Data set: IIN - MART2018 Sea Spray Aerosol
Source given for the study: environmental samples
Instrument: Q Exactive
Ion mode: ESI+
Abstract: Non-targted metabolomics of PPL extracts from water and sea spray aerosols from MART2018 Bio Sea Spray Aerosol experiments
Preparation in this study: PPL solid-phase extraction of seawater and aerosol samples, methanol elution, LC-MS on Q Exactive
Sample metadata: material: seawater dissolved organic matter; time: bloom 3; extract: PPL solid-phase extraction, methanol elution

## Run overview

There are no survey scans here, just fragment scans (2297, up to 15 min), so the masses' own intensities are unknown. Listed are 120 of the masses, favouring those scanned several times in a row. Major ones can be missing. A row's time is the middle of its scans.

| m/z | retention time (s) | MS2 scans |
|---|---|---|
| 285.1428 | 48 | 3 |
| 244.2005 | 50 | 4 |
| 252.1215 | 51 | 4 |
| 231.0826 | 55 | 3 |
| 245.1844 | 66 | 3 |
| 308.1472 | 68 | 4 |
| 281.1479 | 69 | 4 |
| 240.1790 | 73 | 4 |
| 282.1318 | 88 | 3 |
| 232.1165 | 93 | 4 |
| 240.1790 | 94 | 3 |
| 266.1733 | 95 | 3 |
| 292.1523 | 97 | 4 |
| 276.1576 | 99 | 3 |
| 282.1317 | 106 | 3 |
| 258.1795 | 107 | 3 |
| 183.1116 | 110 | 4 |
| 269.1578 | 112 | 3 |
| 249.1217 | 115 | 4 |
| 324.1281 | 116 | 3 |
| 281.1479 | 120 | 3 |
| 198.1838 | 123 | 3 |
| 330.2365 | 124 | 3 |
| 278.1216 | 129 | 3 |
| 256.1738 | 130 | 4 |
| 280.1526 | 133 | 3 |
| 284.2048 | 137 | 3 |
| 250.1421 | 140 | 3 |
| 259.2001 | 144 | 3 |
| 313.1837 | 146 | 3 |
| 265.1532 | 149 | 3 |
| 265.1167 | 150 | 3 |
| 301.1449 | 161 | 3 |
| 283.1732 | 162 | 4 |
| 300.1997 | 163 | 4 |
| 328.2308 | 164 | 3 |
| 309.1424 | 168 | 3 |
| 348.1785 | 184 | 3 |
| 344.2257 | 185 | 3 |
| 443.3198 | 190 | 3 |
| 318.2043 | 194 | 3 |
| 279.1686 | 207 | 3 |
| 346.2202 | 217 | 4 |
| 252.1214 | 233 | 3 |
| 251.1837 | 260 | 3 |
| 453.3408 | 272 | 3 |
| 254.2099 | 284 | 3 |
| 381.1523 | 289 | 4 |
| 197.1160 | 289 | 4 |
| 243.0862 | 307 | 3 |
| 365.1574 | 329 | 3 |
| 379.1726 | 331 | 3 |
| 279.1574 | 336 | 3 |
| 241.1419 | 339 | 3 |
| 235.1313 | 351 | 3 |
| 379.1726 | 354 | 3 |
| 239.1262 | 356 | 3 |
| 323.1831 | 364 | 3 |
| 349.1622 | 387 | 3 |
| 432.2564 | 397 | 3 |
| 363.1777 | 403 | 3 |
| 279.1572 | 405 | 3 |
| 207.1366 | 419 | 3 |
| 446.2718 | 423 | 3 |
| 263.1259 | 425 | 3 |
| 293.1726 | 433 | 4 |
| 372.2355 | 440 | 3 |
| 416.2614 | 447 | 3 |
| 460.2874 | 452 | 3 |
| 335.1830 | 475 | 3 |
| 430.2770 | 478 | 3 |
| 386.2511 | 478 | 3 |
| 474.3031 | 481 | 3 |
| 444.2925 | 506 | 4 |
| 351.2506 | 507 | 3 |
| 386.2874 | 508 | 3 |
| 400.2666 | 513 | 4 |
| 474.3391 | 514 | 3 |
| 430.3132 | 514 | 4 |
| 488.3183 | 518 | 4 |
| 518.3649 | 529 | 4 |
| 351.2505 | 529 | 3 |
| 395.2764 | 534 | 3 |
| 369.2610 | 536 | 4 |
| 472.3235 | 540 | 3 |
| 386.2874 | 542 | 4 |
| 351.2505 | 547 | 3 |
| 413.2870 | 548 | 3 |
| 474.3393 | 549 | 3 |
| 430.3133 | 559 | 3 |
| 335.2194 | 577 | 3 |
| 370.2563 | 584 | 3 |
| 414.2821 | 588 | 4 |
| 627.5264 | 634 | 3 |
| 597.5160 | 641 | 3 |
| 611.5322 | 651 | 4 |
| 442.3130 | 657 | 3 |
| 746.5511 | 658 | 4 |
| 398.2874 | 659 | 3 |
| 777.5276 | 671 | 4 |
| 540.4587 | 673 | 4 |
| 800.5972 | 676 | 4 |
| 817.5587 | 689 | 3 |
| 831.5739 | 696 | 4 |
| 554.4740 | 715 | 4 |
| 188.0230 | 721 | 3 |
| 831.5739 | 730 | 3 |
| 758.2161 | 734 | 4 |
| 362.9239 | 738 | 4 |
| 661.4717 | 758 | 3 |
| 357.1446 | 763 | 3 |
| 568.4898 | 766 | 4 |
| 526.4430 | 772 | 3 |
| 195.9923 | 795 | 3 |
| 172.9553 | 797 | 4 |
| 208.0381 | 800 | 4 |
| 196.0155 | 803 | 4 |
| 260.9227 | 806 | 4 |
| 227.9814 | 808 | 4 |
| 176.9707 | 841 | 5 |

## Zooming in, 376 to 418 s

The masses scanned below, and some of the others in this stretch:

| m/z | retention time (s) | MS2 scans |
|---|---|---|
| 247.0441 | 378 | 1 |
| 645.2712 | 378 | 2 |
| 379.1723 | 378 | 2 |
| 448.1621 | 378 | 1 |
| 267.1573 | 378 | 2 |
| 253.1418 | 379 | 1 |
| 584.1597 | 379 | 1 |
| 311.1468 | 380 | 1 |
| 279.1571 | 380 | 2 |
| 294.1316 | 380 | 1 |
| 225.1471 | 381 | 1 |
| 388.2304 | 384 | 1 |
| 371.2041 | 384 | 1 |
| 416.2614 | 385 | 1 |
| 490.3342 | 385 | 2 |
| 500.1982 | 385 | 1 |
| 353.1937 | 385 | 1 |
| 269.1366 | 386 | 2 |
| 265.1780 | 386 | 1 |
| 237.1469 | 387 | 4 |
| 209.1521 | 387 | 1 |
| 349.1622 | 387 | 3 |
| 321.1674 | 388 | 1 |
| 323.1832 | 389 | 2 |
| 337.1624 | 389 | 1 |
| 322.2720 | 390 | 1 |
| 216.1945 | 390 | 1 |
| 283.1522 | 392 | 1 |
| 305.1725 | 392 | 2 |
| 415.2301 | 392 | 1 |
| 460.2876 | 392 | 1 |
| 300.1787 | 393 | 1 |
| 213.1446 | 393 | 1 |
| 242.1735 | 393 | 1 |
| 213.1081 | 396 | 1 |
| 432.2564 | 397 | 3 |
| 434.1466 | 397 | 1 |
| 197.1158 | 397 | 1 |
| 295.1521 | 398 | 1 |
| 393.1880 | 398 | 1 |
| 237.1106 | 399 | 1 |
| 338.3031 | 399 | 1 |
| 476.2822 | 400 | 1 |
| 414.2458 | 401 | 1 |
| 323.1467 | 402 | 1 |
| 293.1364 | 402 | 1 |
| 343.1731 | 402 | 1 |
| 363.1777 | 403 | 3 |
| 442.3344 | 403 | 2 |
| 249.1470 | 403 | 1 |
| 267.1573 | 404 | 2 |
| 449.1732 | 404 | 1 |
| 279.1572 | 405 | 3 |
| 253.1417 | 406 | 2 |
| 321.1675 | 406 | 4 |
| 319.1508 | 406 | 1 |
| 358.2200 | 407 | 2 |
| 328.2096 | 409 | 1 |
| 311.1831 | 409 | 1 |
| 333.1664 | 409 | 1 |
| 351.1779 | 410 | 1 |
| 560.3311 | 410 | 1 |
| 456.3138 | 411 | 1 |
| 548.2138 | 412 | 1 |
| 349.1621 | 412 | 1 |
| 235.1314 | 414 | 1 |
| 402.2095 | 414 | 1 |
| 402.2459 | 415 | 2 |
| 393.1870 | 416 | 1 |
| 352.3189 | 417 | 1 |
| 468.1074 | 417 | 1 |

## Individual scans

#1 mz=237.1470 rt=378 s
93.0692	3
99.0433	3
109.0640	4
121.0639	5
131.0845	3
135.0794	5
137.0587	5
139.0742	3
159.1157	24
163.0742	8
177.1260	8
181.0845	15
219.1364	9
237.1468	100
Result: Ion C14H21O3+, likely [M+H]+ of C14H20O3; structure open. Confidence 0.90.
Assigned peaks: 93.0692 C7H9+ (loss of C7H12O3) | 99.0433 C5H7O2+ (loss of C9H14O) | 109.0640 C7H9O+ (loss of C7H12O2) | 121.0639 C8H9O+ (loss of C6H12O2) | 131.0845 C10H11+ (loss of C4H10O3) | 135.0794 C9H11O+ (loss of C5H10O2) | 137.0587 C8H9O2+ (loss of C6H12O) | 139.0742 C8H11O2+ (loss of C6H10O) | 159.1157 C12H15+ (loss of C2H6O3) | 163.0742 C10H11O2+ (loss of C4H10O) | 177.1260 C12H17O+ (loss of C2H4O2) | 181.0845 C10H13O3+ (loss of C4H8) | 219.1364 C14H19O2+ (loss of H2O) | 237.1468 C14H21O3+ precursor

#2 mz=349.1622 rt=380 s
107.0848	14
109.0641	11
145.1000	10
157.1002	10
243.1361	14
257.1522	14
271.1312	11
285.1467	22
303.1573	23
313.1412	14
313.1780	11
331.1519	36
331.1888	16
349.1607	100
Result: Ion C19H25O6+, likely [M+H]+ of C19H24O6; structure open. Confidence 0.86.
Assigned peaks: 107.0848 C8H11+ | 109.0641 C7H9O+ | 145.1000 C11H13+ | 157.1002 C12H13+ (loss of C7H12O6) | 243.1361 C16H19O2+ (loss of C3H6O4) | 257.1522 C17H21O2+ (loss of C2H4O4) | 271.1312 C17H19O3+ (loss of C2H6O3) | 285.1467 C18H21O3+ (loss of CH2O2 + H2O) | 303.1573 C18H23O4+ (loss of CH2O2) | 313.1412 C19H21O4+ (loss of 2 H2O) | 331.1519 C19H23O5+ (loss of H2O) | 349.1607 C19H25O6+ precursor

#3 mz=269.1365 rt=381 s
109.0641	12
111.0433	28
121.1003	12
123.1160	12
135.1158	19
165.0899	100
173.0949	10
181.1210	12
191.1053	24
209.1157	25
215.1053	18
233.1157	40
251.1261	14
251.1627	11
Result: Composition C14H21O5+; not identified further. Confidence 1.00.
Assigned peaks: 109.0641 C7H9O+ (loss of C7H12O4) | 111.0433 C6H7O2+ (loss of C8H14O3) | 121.1003 C9H13+ (loss of C5H8O5) | 123.1160 C9H15+ (loss of C5H6O5) | 135.1158 C10H15+ (loss of C4H6O5) | 165.0899 C10H13O2+ (loss of C4H8O3) | 173.0949 C12H13O+ | 181.1210 C11H17O2+ (loss of C3H4O3) | 191.1053 C12H15O2+ (loss of C2H6O3) | 209.1157 C12H17O3+ (loss of C2H4O2) | 215.1053 C14H15O2+ (loss of 3 H2O) | 233.1157 C14H17O3+ (loss of 2 H2O) | 251.1261 C14H19O4+ (loss of H2O)

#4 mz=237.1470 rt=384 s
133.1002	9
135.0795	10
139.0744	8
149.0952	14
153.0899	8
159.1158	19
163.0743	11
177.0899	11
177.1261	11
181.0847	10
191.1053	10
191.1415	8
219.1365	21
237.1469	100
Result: Composition C14H21O3+; not identified further. Confidence 1.00.
Assigned peaks: 133.1002 C10H13+ (loss of C4H8O3) | 135.0795 C9H11O+ (loss of C5H10O2) | 139.0744 C8H11O2+ (loss of C6H10O) | 149.0952 C10H13O+ (loss of C4H8O2) | 153.0899 C9H13O2+ (loss of C5H8O) | 159.1158 C12H15+ (loss of C2H6O3) | 163.0743 C10H11O2+ (loss of C4H10O) | 177.0899 C11H13O2+ (loss of C3H8O) | 177.1261 C12H17O+ (loss of C2H4O2) | 181.0847 C10H13O3+ (loss of C4H8) | 191.1053 C12H15O2+ (loss of C2H6O) | 191.1415 C13H19O+ (loss of CH2O2) | 219.1365 C14H19O2+ (loss of H2O) | 237.1469 C14H21O3+ precursor

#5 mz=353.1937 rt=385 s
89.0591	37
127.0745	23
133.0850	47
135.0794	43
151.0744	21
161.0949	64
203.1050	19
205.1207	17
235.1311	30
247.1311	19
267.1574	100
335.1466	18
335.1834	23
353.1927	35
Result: Composition C19H29O6+; not identified further. Confidence 0.98.
Assigned peaks: 89.0591 C4H9O2+ | 127.0745 C7H11O2+ | 133.0850 C6H13O3+ | 135.0794 C9H11O+ | 151.0744 C9H11O2+ | 161.0949 C11H13O+ (loss of C8H16O5) | 203.1050 C13H15O2+ (loss of C6H14O4) | 205.1207 C13H17O2+ (loss of C6H12O4) | 235.1311 C14H19O3+ (loss of C5H10O3) | 247.1311 C15H19O3+ (loss of C4H10O3) | 267.1574 C15H23O4+ (loss of C4H6O2) | 335.1834 C19H27O5+ (loss of H2O) | 353.1927 C19H29O6+ precursor

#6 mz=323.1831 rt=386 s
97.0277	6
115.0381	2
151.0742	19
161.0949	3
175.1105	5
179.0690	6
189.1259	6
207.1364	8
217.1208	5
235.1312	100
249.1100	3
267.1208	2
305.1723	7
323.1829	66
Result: Composition C18H27O5+; not identified further. Confidence 1.00.
Assigned peaks: 97.0277 C5H5O2+ | 151.0742 C9H11O2+ (loss of C9H16O3) | 175.1105 C12H15O+ (loss of C6H12O4) | 179.0690 C10H11O3+ (loss of C8H16O2) | 189.1259 C13H17O+ (loss of C5H10O4) | 207.1364 C13H19O2+ (loss of C5H8O3) | 217.1208 C14H17O2+ (loss of C4H10O3) | 235.1312 C14H19O3+ (loss of C4H8O2) | 305.1723 C18H25O4+ (loss of H2O) | 323.1829 C18H27O5+ precursor

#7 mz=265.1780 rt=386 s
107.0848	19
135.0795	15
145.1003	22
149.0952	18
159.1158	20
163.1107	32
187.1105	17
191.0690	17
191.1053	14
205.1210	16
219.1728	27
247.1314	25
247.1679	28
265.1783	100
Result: Composition C16H25O3+; not identified further. Confidence 0.99.
Assigned peaks: 107.0848 C8H11+ (loss of C8H14O3) | 135.0795 C9H11O+ (loss of C7H14O2) | 145.1003 C11H13+ (loss of C5H12O3) | 149.0952 C10H13O+ (loss of C6H12O2) | 159.1158 C12H15+ (loss of C4H10O3) | 163.1107 C11H15O+ (loss of C5H10O2) | 187.1105 C13H15O+ | 191.1053 C12H15O2+ (loss of C4H10O) | 205.1210 C13H17O2+ (loss of C3H8O) | 219.1728 C15H23O+ (loss of CH2O2) | 247.1679 C16H23O2+ (loss of H2O) | 265.1783 C16H25O3+ precursor

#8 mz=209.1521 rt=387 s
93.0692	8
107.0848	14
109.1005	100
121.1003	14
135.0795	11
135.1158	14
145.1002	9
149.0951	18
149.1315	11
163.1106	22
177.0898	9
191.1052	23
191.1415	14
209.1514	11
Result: Composition C13H21O2+; not identified further. Confidence 1.00.
Assigned peaks: 93.0692 C7H9+ (loss of C6H12O2) | 107.0848 C8H11+ (loss of C5H10O2) | 109.1005 C8H13+ (loss of C5H8O2) | 121.1003 C9H13+ (loss of C4H8O2) | 135.0795 C9H11O+ (loss of C4H10O) | 135.1158 C10H15+ (loss of C3H6O2) | 145.1002 C11H13+ | 149.0951 C10H13O+ (loss of C3H8O) | 149.1315 C11H17+ (loss of C2H4O2) | 163.1106 C11H15O+ (loss of C2H6O) | 191.1415 C13H19O+ (loss of H2O) | 209.1514 C13H21O2+ precursor

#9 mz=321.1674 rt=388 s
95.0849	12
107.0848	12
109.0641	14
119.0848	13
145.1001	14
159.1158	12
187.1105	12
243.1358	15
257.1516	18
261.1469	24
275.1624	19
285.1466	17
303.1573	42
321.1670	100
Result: Ion C18H25O5+, likely [M+H]+ of C18H24O5; structure open. Confidence 0.88.
Assigned peaks: 95.0849 C7H11+ | 107.0848 C8H11+ | 109.0641 C7H9O+ | 119.0848 C9H11+ | 145.1001 C11H13+ (loss of C7H12O5) | 159.1158 C12H15+ (loss of C6H10O5) | 187.1105 C13H15O+ (loss of C5H10O4) | 243.1358 C16H19O2+ (loss of C2H6O3) | 257.1516 C17H21O2+ (loss of CH2O2 + H2O) | 261.1469 C16H21O3+ (loss of C2H4O2) | 275.1624 C17H23O3+ (loss of CH2O2) | 285.1466 C18H21O3+ (loss of 2 H2O) | 303.1573 C18H23O4+ (loss of H2O) | 321.1670 C18H25O5+ precursor

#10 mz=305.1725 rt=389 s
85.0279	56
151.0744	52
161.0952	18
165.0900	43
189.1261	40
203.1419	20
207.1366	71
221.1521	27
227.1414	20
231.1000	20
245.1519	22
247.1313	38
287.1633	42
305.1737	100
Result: Composition C18H25O4+; not identified further. Confidence 1.00.
Assigned peaks: 85.0279 C4H5O2+ | 151.0744 C9H11O2+ (loss of C9H14O2) | 161.0952 C11H13O+ (loss of C7H12O3) | 165.0900 C10H13O2+ (loss of C8H12O2) | 189.1261 C13H17O+ (loss of C5H8O3) | 203.1419 C14H19O+ (loss of C4H6O3) | 207.1366 C13H19O2+ (loss of C5H6O2) | 221.1521 C14H21O2+ (loss of C4H4O2) | 227.1414 C16H19O+ (loss of C2H6O3) | 231.1000 C14H15O3+ (loss of C4H10O) | 245.1519 C16H21O2+ (loss of C2H4O2) | 247.1313 C15H19O3+ (loss of C3H6O) | 305.1737 C18H25O4+ precursor

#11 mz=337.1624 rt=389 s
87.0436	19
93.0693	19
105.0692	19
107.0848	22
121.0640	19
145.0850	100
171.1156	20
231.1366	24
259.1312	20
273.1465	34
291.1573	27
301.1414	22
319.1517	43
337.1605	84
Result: Ion C18H25O6+, likely [M+H]+ of C18H24O6; structure open. Confidence 0.95.
Assigned peaks: 87.0436 C4H7O2+ | 93.0693 C7H9+ | 105.0692 C8H9+ | 107.0848 C8H11+ | 121.0640 C8H9O+ | 145.0850 C7H13O3+ (loss of C11H12O3) | 171.1156 C13H15+ (loss of C5H10O6) | 231.1366 C15H19O2+ (loss of C3H6O4) | 259.1312 C16H19O3+ (loss of C2H6O3) | 273.1465 C17H21O3+ (loss of CH2O2 + H2O) | 291.1573 C17H23O4+ (loss of CH2O2) | 301.1414 C18H21O4+ (loss of 2 H2O) | 319.1517 C18H23O5+ (loss of H2O) | 337.1605 C18H25O6+ precursor

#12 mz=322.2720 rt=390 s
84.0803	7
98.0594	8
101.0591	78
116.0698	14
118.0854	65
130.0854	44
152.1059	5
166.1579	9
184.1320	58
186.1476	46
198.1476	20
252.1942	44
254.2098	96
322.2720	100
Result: Ion C20H36NO2+, likely [M+H]+ of C20H35NO2; structure open. Confidence 0.89.
Assigned peaks: 84.0803 C5H10N+ | 98.0594 C5H8NO+ | 101.0591 C5H9O2+ | 116.0698 C5H10NO2+ | 118.0854 C5H12NO2+ | 130.0854 C6H12NO2+ (loss of C14H24) | 152.1059 C9H14NO+ (loss of C11H22O) | 166.1579 C11H20N+ (loss of C9H16O2) | 184.1320 C10H18NO2+ (loss of C10H18) | 186.1476 C10H20NO2+ (loss of C10H16) | 198.1476 C11H20NO2+ (loss of C9H16) | 252.1942 C15H26NO2+ (loss of C5H10) | 254.2098 C15H28NO2+ (loss of C5H8) | 322.2720 C20H36NO2+ precursor

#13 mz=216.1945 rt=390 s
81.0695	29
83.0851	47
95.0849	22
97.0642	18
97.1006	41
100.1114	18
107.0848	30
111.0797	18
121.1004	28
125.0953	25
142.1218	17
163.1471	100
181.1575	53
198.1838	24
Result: Composition C12H26NO2+; not identified further. Confidence 1.00.
Assigned peaks: 81.0695 C6H9+ | 83.0851 C6H11+ (loss of C6H15NO2) | 95.0849 C7H11+ | 97.0642 C6H9O+ | 97.1006 C7H13+ (loss of C5H13NO2) | 100.1114 C6H14N+ (loss of C6H12O2) | 107.0848 C8H11+ | 111.0797 C7H11O+ | 121.1004 C9H13+ | 142.1218 C8H16NO+ (loss of C4H10O) | 163.1471 C12H19+ (loss of 2 H2O + NH3) | 181.1575 C12H21O+ (loss of H2O + NH3) | 198.1838 C12H24NO+ (loss of H2O)

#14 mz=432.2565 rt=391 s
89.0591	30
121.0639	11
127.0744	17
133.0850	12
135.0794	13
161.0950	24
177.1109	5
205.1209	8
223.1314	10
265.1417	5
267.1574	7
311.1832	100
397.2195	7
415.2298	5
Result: Ion C21H38NO8+, likely [M+NH4]+ of C21H34O8; structure open. Confidence 0.97.
Assigned peaks: 89.0591 C4H9O2+ | 121.0639 C8H9O+ | 127.0744 C7H11O2+ | 133.0850 C6H13O3+ | 135.0794 C9H11O+ | 161.0950 C11H13O+ | 177.1109 C8H17O4+ | 205.1209 C13H17O2+ | 223.1314 C13H19O3+ | 267.1574 C15H23O4+ (loss of C6H15NO4) | 311.1832 C17H27O5+ (loss of C4H11NO3) | 397.2195 C21H33O7+ (loss of H2O + NH3) | 415.2298 C21H35O8+ (loss of NH3)

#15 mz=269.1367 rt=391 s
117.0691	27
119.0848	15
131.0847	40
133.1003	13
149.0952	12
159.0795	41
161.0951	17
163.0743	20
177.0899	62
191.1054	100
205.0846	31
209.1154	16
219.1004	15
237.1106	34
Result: Ion C14H21O5+, likely [M+H]+ of C14H20O5; structure open. Confidence 0.96.
Assigned peaks: 117.0691 C9H9+ (loss of C5H12O5) | 119.0848 C9H11+ (loss of C5H10O5) | 131.0847 C10H11+ (loss of C4H10O5) | 133.1003 C10H13+ (loss of C4H8O5) | 149.0952 C10H13O+ (loss of C4H8O4) | 159.0795 C11H11O+ | 161.0951 C11H13O+ (loss of C3H8O4) | 163.0743 C10H11O2+ (loss of C4H10O3) | 177.0899 C11H13O2+ (loss of C3H8O3) | 191.1054 C12H15O2+ (loss of C2H6O3) | 205.0846 C12H13O3+ | 209.1154 C12H17O3+ (loss of C2H4O2) | 219.1004 C13H15O3+ | 237.1106 C13H17O4+ (loss of CH4O)

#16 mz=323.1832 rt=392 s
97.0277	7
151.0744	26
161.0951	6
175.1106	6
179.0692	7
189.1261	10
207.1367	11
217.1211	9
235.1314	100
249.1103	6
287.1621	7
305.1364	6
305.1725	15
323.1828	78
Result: Composition C18H27O5+; not identified further. Confidence 1.00.
Assigned peaks: 97.0277 C5H5O2+ | 151.0744 C9H11O2+ (loss of C9H16O3) | 161.0951 C11H13O+ (loss of C7H14O4) | 175.1106 C12H15O+ (loss of C6H12O4) | 179.0692 C10H11O3+ (loss of C8H16O2) | 189.1261 C13H17O+ (loss of C5H10O4) | 207.1367 C13H19O2+ (loss of C5H8O3) | 217.1211 C14H17O2+ (loss of C4H10O3) | 235.1314 C14H19O3+ (loss of C4H8O2) | 249.1103 C14H17O4+ (loss of C4H10O) | 287.1621 C18H23O3+ (loss of 2 H2O) | 305.1725 C18H25O4+ (loss of H2O) | 323.1828 C18H27O5+ precursor

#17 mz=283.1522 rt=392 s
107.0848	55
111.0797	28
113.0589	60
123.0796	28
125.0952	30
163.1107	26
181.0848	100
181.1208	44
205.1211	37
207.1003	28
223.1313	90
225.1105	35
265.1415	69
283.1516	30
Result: Composition C15H23O5+; not identified further. Confidence 1.00.
Assigned peaks: 107.0848 C8H11+ (loss of C7H12O5) | 111.0797 C7H11O+ (loss of C8H12O4) | 113.0589 C6H9O2+ (loss of C9H14O3) | 123.0796 C8H11O+ (loss of C7H12O4) | 125.0952 C8H13O+ (loss of C7H10O4) | 163.1107 C11H15O+ (loss of C4H8O4) | 181.0848 C10H13O3+ (loss of C5H10O2) | 181.1208 C11H17O2+ (loss of C4H6O3) | 205.1211 C13H17O2+ (loss of C2H6O3) | 207.1003 C12H15O3+ (loss of C3H8O2) | 223.1313 C13H19O3+ (loss of C2H4O2) | 225.1105 C12H17O4+ (loss of C3H6O) | 265.1415 C15H21O4+ (loss of H2O) | 283.1516 C15H23O5+ precursor

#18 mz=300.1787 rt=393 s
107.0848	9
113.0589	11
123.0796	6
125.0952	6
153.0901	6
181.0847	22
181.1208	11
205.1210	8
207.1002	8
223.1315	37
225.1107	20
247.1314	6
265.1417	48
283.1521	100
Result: Ion C15H26NO5+, likely [M+NH4]+ of C15H22O5; structure open. Confidence 0.99.
Assigned peaks: 107.0848 C8H11+ (loss of C7H15NO5) | 113.0589 C6H9O2+ (loss of C9H17NO3) | 123.0796 C8H11O+ (loss of C7H15NO4) | 125.0952 C8H13O+ (loss of C7H13NO4) | 153.0901 C9H13O2+ (loss of C6H13NO3) | 181.0847 C10H13O3+ (loss of C5H13NO2) | 181.1208 C11H17O2+ (loss of C4H9NO3) | 205.1210 C13H17O2+ | 207.1002 C12H15O3+ | 223.1315 C13H19O3+ (loss of C2H7NO2) | 225.1107 C12H17O4+ (loss of C3H9NO) | 247.1314 C15H19O3+ (loss of 2 H2O + NH3) | 265.1417 C15H21O4+ (loss of H2O + NH3) | 283.1521 C15H23O5+ (loss of NH3)

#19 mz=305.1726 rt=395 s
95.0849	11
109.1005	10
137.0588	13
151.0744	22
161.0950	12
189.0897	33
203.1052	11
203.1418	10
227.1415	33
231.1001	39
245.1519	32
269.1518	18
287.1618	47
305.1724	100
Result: Composition C18H25O4+; not identified further. Confidence 1.00.
Assigned peaks: 95.0849 C7H11+ | 109.1005 C8H13+ (loss of C10H12O4) | 137.0588 C8H9O2+ (loss of C10H16O2) | 151.0744 C9H11O2+ (loss of C9H14O2) | 161.0950 C11H13O+ (loss of C7H12O3) | 189.0897 C12H13O2+ (loss of C6H12O2) | 203.1052 C13H15O2+ (loss of C5H10O2) | 203.1418 C14H19O+ (loss of C4H6O3) | 227.1415 C16H19O+ (loss of C2H6O3) | 231.1001 C14H15O3+ (loss of C4H10O) | 245.1519 C16H21O2+ (loss of C2H4O2) | 269.1518 C18H21O2+ (loss of 2 H2O) | 287.1618 C18H23O3+ (loss of H2O) | 305.1724 C18H25O4+ precursor

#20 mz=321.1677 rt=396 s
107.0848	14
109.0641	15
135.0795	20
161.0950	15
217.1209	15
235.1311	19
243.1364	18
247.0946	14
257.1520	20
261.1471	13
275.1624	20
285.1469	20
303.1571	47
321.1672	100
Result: Composition C18H25O5+; not identified further. Confidence 0.99.
Assigned peaks: 107.0848 C8H11+ | 109.0641 C7H9O+ | 135.0795 C9H11O+ (loss of C9H14O4) | 161.0950 C11H13O+ (loss of C7H12O4) | 217.1209 C14H17O2+ (loss of C4H8O3) | 235.1311 C14H19O3+ (loss of C4H6O2) | 243.1364 C16H19O2+ (loss of C2H6O3) | 247.0946 C14H15O4+ (loss of C4H10O) | 257.1520 C17H21O2+ (loss of CH2O2 + H2O) | 261.1471 C16H21O3+ (loss of C2H4O2) | 275.1624 C17H23O3+ (loss of CH2O2) | 285.1469 C18H21O3+ (loss of 2 H2O) | 303.1571 C18H23O4+ (loss of H2O) | 321.1672 C18H25O5+ precursor

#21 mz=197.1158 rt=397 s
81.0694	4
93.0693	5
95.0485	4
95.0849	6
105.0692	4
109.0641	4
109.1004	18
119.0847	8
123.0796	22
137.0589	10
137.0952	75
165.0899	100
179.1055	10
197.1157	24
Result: Composition C11H17O3+; not identified further. Confidence 1.00.
Assigned peaks: 81.0694 C6H9+ (loss of C5H8O3) | 93.0693 C7H9+ (loss of C4H8O3) | 95.0485 C6H7O+ (loss of C5H10O2) | 95.0849 C7H11+ (loss of C4H6O3) | 105.0692 C8H9+ (loss of C3H8O3) | 109.0641 C7H9O+ (loss of C4H8O2) | 109.1004 C8H13+ (loss of C3H4O3) | 119.0847 C9H11+ (loss of C2H6O3) | 123.0796 C8H11O+ (loss of C3H6O2) | 137.0589 C8H9O2+ (loss of C3H8O) | 137.0952 C9H13O+ (loss of C2H4O2) | 165.0899 C10H13O2+ (loss of CH4O) | 179.1055 C11H15O2+ (loss of H2O) | 197.1157 C11H17O3+ precursor

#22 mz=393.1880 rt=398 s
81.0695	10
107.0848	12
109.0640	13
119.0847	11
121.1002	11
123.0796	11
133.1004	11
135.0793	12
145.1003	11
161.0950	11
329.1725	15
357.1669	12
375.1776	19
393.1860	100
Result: Ion C21H29O7+, likely [M+H]+ of C21H28O7; structure open. Confidence 0.87.
Assigned peaks: 81.0695 C6H9+ | 107.0848 C8H11+ | 109.0640 C7H9O+ | 119.0847 C9H11+ | 121.1002 C9H13+ | 123.0796 C8H11O+ | 133.1004 C10H13+ | 135.0793 C9H11O+ | 145.1003 C11H13+ | 161.0950 C11H13O+ | 329.1725 C20H25O4+ (loss of CH2O2 + H2O) | 357.1669 C21H25O5+ (loss of 2 H2O) | 375.1776 C21H27O6+ (loss of H2O) | 393.1860 C21H29O7+ precursor

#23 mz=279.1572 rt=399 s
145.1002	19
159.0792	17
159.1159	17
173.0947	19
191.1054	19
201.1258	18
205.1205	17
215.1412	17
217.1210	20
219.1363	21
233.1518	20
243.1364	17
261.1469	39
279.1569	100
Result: Composition C16H23O4+; not identified further. Confidence 1.00.
Assigned peaks: 145.1002 C11H13+ (loss of C5H10O4) | 159.0792 C11H11O+ (loss of C5H12O3) | 159.1159 C12H15+ (loss of C4H8O4) | 173.0947 C12H13O+ (loss of C4H10O3) | 191.1054 C12H15O2+ (loss of C4H8O2) | 201.1258 C14H17O+ (loss of C2H6O3) | 205.1205 C13H17O2+ (loss of C3H6O2) | 215.1412 C15H19O+ (loss of CH2O2 + H2O) | 217.1210 C14H17O2+ (loss of C2H6O2) | 219.1363 C14H19O2+ (loss of C2H4O2) | 233.1518 C15H21O2+ (loss of CH2O2) | 243.1364 C16H19O2+ (loss of 2 H2O) | 261.1469 C16H21O3+ (loss of H2O) | 279.1569 C16H23O4+ precursor

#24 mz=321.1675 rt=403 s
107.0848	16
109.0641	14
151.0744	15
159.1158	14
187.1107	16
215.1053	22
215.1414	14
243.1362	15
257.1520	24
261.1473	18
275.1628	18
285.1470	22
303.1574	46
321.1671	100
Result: Ion C18H25O5+, likely [M+H]+ of C18H24O5; structure open. Confidence 0.83.
Assigned peaks: 107.0848 C8H11+ | 109.0641 C7H9O+ | 151.0744 C9H11O2+ (loss of C9H14O3) | 159.1158 C12H15+ (loss of C6H10O5) | 187.1107 C13H15O+ (loss of C5H10O4) | 215.1053 C14H15O2+ (loss of C4H10O3) | 215.1414 C15H19O+ (loss of C3H6O4) | 243.1362 C16H19O2+ (loss of C2H6O3) | 257.1520 C17H21O2+ (loss of CH2O2 + H2O) | 261.1473 C16H21O3+ (loss of C2H4O2) | 275.1628 C17H23O3+ (loss of CH2O2) | 285.1470 C18H21O3+ (loss of 2 H2O) | 303.1574 C18H23O4+ (loss of H2O) | 321.1671 C18H25O5+ precursor

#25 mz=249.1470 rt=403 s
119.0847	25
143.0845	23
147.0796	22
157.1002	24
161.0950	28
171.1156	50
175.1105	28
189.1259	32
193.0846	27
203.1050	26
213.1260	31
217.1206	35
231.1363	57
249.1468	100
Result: Composition C15H21O3+; not identified further. Confidence 1.00.
Assigned peaks: 119.0847 C9H11+ (loss of C6H10O3) | 143.0845 C11H11+ (loss of C4H10O3) | 147.0796 C10H11O+ (loss of C5H10O2) | 157.1002 C12H13+ (loss of C3H8O3) | 161.0950 C11H13O+ (loss of C4H8O2) | 171.1156 C13H15+ (loss of C2H6O3) | 175.1105 C12H15O+ (loss of C3H6O2) | 189.1259 C13H17O+ (loss of C2H4O2) | 193.0846 C11H13O3+ (loss of C4H8) | 203.1050 C13H15O2+ (loss of C2H6O) | 213.1260 C15H17O+ (loss of 2 H2O) | 217.1206 C14H17O2+ (loss of CH4O) | 231.1363 C15H19O2+ (loss of H2O) | 249.1468 C15H21O3+ precursor

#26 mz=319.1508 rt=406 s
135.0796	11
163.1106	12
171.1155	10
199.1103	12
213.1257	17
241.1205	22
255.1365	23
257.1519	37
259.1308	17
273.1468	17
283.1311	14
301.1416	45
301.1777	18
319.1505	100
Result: Ion C18H23O5+, likely [M+H]+ of C18H22O5; structure open. Confidence 0.87.
Assigned peaks: 135.0796 C9H11O+ (loss of C9H12O4) | 163.1106 C11H15O+ (loss of C7H8O4) | 171.1155 C13H15+ (loss of C5H8O5) | 199.1103 C14H15O+ (loss of C4H8O4) | 213.1257 C15H17O+ (loss of C3H6O4) | 241.1205 C16H17O2+ (loss of C2H6O3) | 255.1365 C17H19O2+ (loss of CH2O2 + H2O) | 257.1519 C17H21O2+ (loss of CH2O3) | 259.1308 C16H19O3+ (loss of C2H4O2) | 273.1468 C17H21O3+ (loss of CH2O2) | 283.1311 C18H19O3+ (loss of 2 H2O) | 301.1416 C18H21O4+ (loss of H2O) | 319.1505 C18H23O5+ precursor

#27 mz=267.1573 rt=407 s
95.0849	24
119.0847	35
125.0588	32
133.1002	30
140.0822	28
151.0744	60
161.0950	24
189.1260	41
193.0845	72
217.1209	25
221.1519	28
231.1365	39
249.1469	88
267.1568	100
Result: Composition C15H23O4+; not identified further. Confidence 1.00.
Assigned peaks: 95.0849 C7H11+ (loss of C8H12O4) | 119.0847 C9H11+ (loss of C6H12O4) | 125.0588 C7H9O2+ (loss of C8H14O2) | 133.1002 C10H13+ (loss of C5H10O4) | 151.0744 C9H11O2+ (loss of C6H12O2) | 161.0950 C11H13O+ (loss of C4H10O3) | 189.1260 C13H17O+ (loss of C2H6O3) | 193.0845 C11H13O3+ (loss of C4H10O) | 217.1209 C14H17O2+ | 221.1519 C14H21O2+ (loss of CH2O2) | 231.1365 C15H19O2+ (loss of 2 H2O) | 249.1469 C15H21O3+ (loss of H2O) | 267.1568 C15H23O4+ precursor

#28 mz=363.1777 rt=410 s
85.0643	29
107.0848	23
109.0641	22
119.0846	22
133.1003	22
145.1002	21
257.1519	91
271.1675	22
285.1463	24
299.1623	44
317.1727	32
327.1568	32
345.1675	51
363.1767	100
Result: Ion C20H27O6+, likely [M+H]+ of C20H26O6; structure open. Confidence 0.90.
Assigned peaks: 85.0643 C5H9O+ | 107.0848 C8H11+ | 109.0641 C7H9O+ | 119.0846 C9H11+ | 133.1003 C10H13+ | 145.1002 C11H13+ | 257.1519 C17H21O2+ (loss of C3H6O4) | 271.1675 C18H23O2+ (loss of C2H4O4) | 285.1463 C18H21O3+ (loss of C2H6O3) | 299.1623 C19H23O3+ (loss of CH2O2 + H2O) | 317.1727 C19H25O4+ (loss of CH2O2) | 327.1568 C20H23O4+ (loss of 2 H2O) | 345.1675 C20H25O5+ (loss of H2O) | 363.1767 C20H27O6+ precursor

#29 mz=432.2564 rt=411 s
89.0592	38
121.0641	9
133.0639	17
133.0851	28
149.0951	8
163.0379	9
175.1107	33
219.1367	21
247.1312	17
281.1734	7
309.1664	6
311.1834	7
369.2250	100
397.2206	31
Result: Ion C21H38NO8+, likely [M+NH4]+ of C21H34O8; structure open. Confidence 0.84.
Assigned peaks: 89.0592 C4H9O2+ | 121.0641 C8H9O+ | 133.0639 C9H9O+ | 133.0851 C6H13O3+ | 149.0951 C10H13O+ | 163.0379 C9H7O3+ | 175.1107 C12H15O+ | 219.1367 C14H19O2+ | 281.1734 C16H25O4+ (loss of C5H13NO4) | 311.1834 C17H27O5+ (loss of C4H11NO3) | 369.2250 C20H33O6+ (loss of CH5NO2) | 397.2206 C21H33O7+ (loss of H2O + NH3)

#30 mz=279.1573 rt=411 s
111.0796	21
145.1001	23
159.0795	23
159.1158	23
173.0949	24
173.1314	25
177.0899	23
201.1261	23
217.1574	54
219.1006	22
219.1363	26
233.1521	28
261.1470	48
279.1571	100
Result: Composition C16H23O4+; not identified further. Confidence 0.99.
Assigned peaks: 111.0796 C7H11O+ (loss of C9H12O3) | 145.1001 C11H13+ (loss of C5H10O4) | 159.0795 C11H11O+ (loss of C5H12O3) | 159.1158 C12H15+ (loss of C4H8O4) | 173.0949 C12H13O+ (loss of C4H10O3) | 173.1314 C13H17+ (loss of C3H6O4) | 177.0899 C11H13O2+ (loss of C5H10O2) | 201.1261 C14H17O+ (loss of C2H6O3) | 217.1574 C15H21O+ (loss of CH2O3) | 219.1006 C13H15O3+ (loss of C3H8O) | 219.1363 C14H19O2+ (loss of C2H4O2) | 233.1521 C15H21O2+ (loss of CH2O2) | 261.1470 C16H21O3+ (loss of H2O) | 279.1571 C16H23O4+ precursor

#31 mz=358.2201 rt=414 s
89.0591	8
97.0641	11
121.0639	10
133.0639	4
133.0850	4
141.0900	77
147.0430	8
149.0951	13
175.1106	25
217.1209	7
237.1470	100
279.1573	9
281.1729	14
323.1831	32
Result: Composition C18H32NO6+; not identified further. Confidence 0.98.
Assigned peaks: 89.0591 C4H9O2+ | 97.0641 C6H9O+ | 121.0639 C8H9O+ | 133.0639 C9H9O+ | 133.0850 C6H13O3+ | 141.0900 C8H13O2+ | 147.0430 C9H7O2+ | 149.0951 C10H13O+ | 175.1106 C12H15O+ | 237.1470 C14H21O3+ (loss of C4H11NO3) | 279.1573 C16H23O4+ | 281.1729 C16H25O4+ (loss of C2H7NO2) | 323.1831 C18H27O5+ (loss of H2O + NH3)

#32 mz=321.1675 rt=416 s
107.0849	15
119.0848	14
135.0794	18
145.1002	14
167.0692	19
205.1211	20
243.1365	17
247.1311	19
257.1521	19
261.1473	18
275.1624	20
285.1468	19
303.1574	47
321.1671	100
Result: Composition C18H25O5+; not identified further. Confidence 0.99.
Assigned peaks: 107.0849 C8H11+ | 119.0848 C9H11+ | 135.0794 C9H11O+ (loss of C9H14O4) | 145.1002 C11H13+ (loss of C7H12O5) | 167.0692 C9H11O3+ (loss of C9H14O2) | 205.1211 C13H17O2+ (loss of C5H8O3) | 243.1365 C16H19O2+ (loss of C2H6O3) | 247.1311 C15H19O3+ (loss of C3H6O2) | 257.1521 C17H21O2+ (loss of CH2O2 + H2O) | 261.1473 C16H21O3+ (loss of C2H4O2) | 275.1624 C17H23O3+ (loss of CH2O2) | 285.1468 C18H21O3+ (loss of 2 H2O) | 303.1574 C18H23O4+ (loss of H2O) | 321.1671 C18H25O5+ precursor

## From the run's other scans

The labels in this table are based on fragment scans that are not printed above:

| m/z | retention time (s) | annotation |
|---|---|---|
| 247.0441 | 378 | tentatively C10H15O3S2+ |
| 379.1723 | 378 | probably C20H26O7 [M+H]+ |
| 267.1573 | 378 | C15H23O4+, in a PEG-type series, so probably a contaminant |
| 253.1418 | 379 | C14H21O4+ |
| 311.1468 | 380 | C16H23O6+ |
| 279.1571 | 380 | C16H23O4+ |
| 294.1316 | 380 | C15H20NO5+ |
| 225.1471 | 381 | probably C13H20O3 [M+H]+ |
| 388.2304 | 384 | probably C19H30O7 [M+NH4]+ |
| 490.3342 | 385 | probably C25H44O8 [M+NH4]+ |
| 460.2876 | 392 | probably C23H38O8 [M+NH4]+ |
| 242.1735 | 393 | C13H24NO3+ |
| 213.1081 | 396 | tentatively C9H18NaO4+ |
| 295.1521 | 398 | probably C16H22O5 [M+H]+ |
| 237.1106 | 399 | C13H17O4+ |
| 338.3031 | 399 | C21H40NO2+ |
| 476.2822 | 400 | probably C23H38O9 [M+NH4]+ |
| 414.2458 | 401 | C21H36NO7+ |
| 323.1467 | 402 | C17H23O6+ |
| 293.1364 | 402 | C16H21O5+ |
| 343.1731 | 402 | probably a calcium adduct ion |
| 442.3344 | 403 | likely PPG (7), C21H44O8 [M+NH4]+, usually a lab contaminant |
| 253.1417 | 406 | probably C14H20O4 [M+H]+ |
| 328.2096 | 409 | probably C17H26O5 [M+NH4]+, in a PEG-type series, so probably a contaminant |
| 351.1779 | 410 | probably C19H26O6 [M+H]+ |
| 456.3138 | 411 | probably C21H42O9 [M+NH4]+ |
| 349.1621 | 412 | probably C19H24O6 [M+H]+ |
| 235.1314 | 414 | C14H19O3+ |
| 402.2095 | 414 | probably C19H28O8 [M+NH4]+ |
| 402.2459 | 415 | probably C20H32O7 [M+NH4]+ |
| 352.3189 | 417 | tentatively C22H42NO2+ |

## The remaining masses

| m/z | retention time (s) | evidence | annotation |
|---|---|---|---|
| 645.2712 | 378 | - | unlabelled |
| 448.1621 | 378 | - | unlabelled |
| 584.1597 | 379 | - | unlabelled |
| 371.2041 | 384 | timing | probably [M+H]+ of the molecule that gives 388.2304 (C19H30O7) |
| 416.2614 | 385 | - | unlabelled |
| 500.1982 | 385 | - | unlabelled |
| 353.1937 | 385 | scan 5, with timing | probably [M+H-H2O]+ of the molecule that gives 388.2304 (C19H30O7) |
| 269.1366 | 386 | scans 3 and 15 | probably C14H20O5 [M+H]+ |
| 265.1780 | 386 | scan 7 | C16H25O3+ |
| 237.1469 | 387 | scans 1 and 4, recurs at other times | probably C14H20O3 [M+H]+ (perhaps background, or a peak's tail) |
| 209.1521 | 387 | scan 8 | C13H21O2+ |
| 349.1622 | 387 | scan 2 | probably C19H24O6 [M+H]+ |
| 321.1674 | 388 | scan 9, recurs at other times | probably C18H24O5 [M+H]+ (perhaps background, or a peak's tail) |
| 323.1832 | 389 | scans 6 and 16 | C18H27O5+ |
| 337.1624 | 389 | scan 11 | probably C18H24O6 [M+H]+ |
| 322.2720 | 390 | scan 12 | probably C20H35NO2 [M+H]+ |
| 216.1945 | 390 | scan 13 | C12H26NO2+ |
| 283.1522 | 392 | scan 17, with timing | probably [M+H]+ of the molecule that gives 300.1787 (C15H22O5) |
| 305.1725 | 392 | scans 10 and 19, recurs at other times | C18H25O4+ (perhaps background, or a peak's tail) |
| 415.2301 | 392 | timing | probably [M+H]+ of the molecule that gives 432.2564 (C21H34O8) |
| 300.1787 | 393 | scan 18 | probably C15H22O5 [M+NH4]+ |
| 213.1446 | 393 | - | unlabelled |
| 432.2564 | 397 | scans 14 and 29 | probably C21H34O8 [M+NH4]+ |
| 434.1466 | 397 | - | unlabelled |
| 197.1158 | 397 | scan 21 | C11H17O3+ |
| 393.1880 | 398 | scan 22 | probably C21H28O7 [M+H]+ |
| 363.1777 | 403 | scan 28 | probably C20H26O6 [M+H]+ |
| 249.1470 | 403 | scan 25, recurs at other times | C15H21O3+ (perhaps background, or a peak's tail) |
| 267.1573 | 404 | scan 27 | C15H23O4+, in a PEG-type series, so probably a contaminant |
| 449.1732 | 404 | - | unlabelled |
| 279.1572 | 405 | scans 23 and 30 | C16H23O4+ |
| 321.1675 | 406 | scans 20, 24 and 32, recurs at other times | probably C18H24O5 [M+H]+ (perhaps background, or a peak's tail) |
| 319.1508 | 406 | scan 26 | probably C18H22O5 [M+H]+ |
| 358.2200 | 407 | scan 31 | C18H32NO6+ |
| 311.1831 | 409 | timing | probably [M+H]+ of the molecule that gives 328.2096 (C17H26O5), in a PEG-type series, so probably a contaminant |
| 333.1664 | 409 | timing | probably [M+H-H2O]+ of the molecule that gives 351.1779 (C19H26O6) |
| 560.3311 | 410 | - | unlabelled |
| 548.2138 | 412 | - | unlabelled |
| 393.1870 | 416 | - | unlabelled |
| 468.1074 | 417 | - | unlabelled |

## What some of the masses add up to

- At 384 s, 3 masses probably come from one molecule, C19H30O7: 388.2304 [M+NH4]+, 371.2041 [M+H]+ and 353.1937 [M+H-H2O]+.
- At 393 s, 2 masses probably come from one molecule, C15H22O5: 300.1787 [M+NH4]+ and 283.1522 [M+H]+.
- At 397 s, 2 masses probably come from one molecule, C21H34O8: 432.2564 [M+NH4]+ and 415.2301 [M+H]+.
- At 409 s, 2 masses probably come from one molecule, C17H26O5, in a PEG-type series, so probably a contaminant: 328.2096 [M+NH4]+ and 311.1831 [M+H]+.
- At 410 s, 2 masses probably come from one molecule, C19H26O6: 351.1779 [M+H]+ and 333.1664 [M+H-H2O]+.